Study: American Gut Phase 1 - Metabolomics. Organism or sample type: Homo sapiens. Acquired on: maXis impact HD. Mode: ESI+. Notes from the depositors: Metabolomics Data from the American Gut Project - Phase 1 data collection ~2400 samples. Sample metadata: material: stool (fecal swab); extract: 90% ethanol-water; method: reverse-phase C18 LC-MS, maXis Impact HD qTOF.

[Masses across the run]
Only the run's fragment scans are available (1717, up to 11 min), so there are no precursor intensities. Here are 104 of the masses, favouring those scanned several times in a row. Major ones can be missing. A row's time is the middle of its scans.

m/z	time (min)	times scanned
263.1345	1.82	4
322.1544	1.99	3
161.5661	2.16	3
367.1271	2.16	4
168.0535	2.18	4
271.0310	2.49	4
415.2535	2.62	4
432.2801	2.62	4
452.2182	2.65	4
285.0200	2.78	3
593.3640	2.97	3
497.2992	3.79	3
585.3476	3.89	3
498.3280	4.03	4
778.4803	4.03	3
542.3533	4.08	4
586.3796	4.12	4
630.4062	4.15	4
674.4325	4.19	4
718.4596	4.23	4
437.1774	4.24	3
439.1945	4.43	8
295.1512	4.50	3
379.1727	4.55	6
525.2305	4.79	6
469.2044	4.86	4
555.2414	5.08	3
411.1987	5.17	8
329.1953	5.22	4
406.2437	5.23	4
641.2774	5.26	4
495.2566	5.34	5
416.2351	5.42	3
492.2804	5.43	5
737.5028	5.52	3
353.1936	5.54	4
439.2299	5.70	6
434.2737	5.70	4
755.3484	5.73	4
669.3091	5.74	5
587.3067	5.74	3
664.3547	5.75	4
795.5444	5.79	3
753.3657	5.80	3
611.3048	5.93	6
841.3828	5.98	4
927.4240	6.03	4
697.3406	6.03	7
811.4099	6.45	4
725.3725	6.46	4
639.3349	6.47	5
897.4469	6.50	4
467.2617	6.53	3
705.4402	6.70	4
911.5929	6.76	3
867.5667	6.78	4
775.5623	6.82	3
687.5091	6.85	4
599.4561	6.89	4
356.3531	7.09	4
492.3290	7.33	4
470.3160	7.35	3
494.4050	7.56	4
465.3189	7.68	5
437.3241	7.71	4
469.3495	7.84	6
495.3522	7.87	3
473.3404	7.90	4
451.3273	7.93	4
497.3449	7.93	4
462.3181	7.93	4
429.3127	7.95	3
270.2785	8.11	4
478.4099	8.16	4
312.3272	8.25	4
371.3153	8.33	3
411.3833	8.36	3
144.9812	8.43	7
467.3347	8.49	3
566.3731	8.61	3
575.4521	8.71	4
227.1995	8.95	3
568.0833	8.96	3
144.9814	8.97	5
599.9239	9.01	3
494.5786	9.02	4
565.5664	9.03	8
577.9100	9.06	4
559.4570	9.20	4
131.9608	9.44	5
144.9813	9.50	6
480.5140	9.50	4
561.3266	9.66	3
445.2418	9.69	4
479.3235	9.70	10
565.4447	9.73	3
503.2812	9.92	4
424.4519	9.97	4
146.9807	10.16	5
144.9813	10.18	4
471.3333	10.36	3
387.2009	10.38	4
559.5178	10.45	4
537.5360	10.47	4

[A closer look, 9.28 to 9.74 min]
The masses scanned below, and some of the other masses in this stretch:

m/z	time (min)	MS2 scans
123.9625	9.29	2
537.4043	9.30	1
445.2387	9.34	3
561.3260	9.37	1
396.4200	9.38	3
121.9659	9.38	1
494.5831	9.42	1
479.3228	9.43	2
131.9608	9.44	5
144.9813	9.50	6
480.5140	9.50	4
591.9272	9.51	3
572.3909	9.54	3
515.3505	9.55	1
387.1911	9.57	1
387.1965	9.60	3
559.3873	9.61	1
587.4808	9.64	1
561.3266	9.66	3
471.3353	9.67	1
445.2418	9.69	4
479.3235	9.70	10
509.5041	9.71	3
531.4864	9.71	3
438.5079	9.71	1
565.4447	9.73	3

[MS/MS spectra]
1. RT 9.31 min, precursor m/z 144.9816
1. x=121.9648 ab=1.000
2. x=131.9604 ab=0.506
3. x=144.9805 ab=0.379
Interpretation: Likely inorganic or metal-containing ion. Confidence 0.80.

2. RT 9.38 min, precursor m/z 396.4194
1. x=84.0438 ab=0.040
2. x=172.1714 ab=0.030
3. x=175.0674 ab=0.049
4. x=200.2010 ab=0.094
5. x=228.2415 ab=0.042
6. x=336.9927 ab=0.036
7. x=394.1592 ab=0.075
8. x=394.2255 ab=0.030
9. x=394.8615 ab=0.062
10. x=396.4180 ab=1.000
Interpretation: Ion formula probably C26H54NO+.

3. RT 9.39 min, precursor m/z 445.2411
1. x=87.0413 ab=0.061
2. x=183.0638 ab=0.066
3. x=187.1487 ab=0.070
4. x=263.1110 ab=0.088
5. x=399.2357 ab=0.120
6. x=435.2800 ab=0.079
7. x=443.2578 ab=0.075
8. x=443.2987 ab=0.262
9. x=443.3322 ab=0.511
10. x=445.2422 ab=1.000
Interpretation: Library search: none. No formula scored well. Mass differences fit CH2O2 to 399.2357.

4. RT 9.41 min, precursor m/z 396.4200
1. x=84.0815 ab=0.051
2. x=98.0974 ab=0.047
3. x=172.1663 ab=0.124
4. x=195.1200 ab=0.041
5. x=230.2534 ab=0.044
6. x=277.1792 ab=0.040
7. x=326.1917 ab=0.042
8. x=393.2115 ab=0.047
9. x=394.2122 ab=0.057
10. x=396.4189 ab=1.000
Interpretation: Ion formula probably C26H54NO+. This scan alone may not settle the call.

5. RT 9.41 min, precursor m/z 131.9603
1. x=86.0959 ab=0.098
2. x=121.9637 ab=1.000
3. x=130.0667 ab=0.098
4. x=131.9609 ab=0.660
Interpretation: Likely inorganic or metal-containing ion. Confidence 0.80.

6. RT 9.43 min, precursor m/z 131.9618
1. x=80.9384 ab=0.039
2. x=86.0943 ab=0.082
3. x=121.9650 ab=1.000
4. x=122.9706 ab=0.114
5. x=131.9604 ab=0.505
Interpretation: Likely inorganic or metal-containing ion. Confidence 0.80.

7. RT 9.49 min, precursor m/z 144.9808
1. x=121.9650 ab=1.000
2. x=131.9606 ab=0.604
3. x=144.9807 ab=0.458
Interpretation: Likely inorganic or metal-containing ion. Confidence 0.80.

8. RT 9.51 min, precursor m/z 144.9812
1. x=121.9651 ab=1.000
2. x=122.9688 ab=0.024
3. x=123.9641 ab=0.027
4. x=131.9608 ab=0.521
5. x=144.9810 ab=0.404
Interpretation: Likely inorganic or metal-containing ion. Confidence 0.80.

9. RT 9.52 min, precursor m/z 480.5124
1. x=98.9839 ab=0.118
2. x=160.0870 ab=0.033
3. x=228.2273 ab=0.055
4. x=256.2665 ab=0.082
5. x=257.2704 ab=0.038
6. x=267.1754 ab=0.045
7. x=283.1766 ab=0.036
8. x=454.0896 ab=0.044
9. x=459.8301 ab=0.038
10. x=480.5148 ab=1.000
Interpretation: Ion formula probably C32H66NO+. This scan alone may not settle the call.

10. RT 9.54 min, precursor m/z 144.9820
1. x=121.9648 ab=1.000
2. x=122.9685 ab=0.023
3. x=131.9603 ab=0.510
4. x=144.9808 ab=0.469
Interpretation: Likely inorganic or metal-containing ion. Confidence 0.80.

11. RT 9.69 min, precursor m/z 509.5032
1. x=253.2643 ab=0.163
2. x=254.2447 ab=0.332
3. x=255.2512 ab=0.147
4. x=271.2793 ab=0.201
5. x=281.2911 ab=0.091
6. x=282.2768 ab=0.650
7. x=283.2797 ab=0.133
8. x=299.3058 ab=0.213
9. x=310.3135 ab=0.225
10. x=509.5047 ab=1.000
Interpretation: Ion formula probably C32H65N2O2+. This scan alone may not settle the call.

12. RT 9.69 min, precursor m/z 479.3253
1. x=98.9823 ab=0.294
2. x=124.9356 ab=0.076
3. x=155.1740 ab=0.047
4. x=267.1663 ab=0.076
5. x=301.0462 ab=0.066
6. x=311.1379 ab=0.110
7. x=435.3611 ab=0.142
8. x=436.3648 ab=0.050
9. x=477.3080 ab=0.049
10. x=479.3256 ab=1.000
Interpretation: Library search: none. No formula scored well.

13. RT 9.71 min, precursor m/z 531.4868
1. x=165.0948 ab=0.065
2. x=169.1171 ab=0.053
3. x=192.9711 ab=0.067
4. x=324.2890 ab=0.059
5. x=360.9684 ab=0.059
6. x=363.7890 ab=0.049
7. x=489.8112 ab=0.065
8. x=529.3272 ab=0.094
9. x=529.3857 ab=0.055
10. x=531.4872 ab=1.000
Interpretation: The ion is C32H64N2NaO2+. This ion alone may not settle the call.

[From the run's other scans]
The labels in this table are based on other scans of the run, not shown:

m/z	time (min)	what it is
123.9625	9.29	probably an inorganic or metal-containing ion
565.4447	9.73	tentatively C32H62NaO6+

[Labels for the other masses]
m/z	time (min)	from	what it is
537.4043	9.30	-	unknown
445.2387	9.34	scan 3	unknown
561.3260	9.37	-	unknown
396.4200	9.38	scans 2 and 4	tentatively C26H54NO+
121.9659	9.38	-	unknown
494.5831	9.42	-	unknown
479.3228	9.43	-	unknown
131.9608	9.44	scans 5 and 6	probably an inorganic or metal-containing ion
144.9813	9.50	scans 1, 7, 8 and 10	probably an inorganic or metal-containing ion
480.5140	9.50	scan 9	tentatively C32H66NO+
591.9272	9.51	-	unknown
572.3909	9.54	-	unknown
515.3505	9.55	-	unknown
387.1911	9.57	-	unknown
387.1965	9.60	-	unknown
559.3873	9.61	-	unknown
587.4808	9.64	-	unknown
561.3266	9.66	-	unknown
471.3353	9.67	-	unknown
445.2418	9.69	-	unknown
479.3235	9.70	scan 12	unknown
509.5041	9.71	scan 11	tentatively C32H65N2O2+
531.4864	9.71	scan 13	probably C32H64N2NaO2+
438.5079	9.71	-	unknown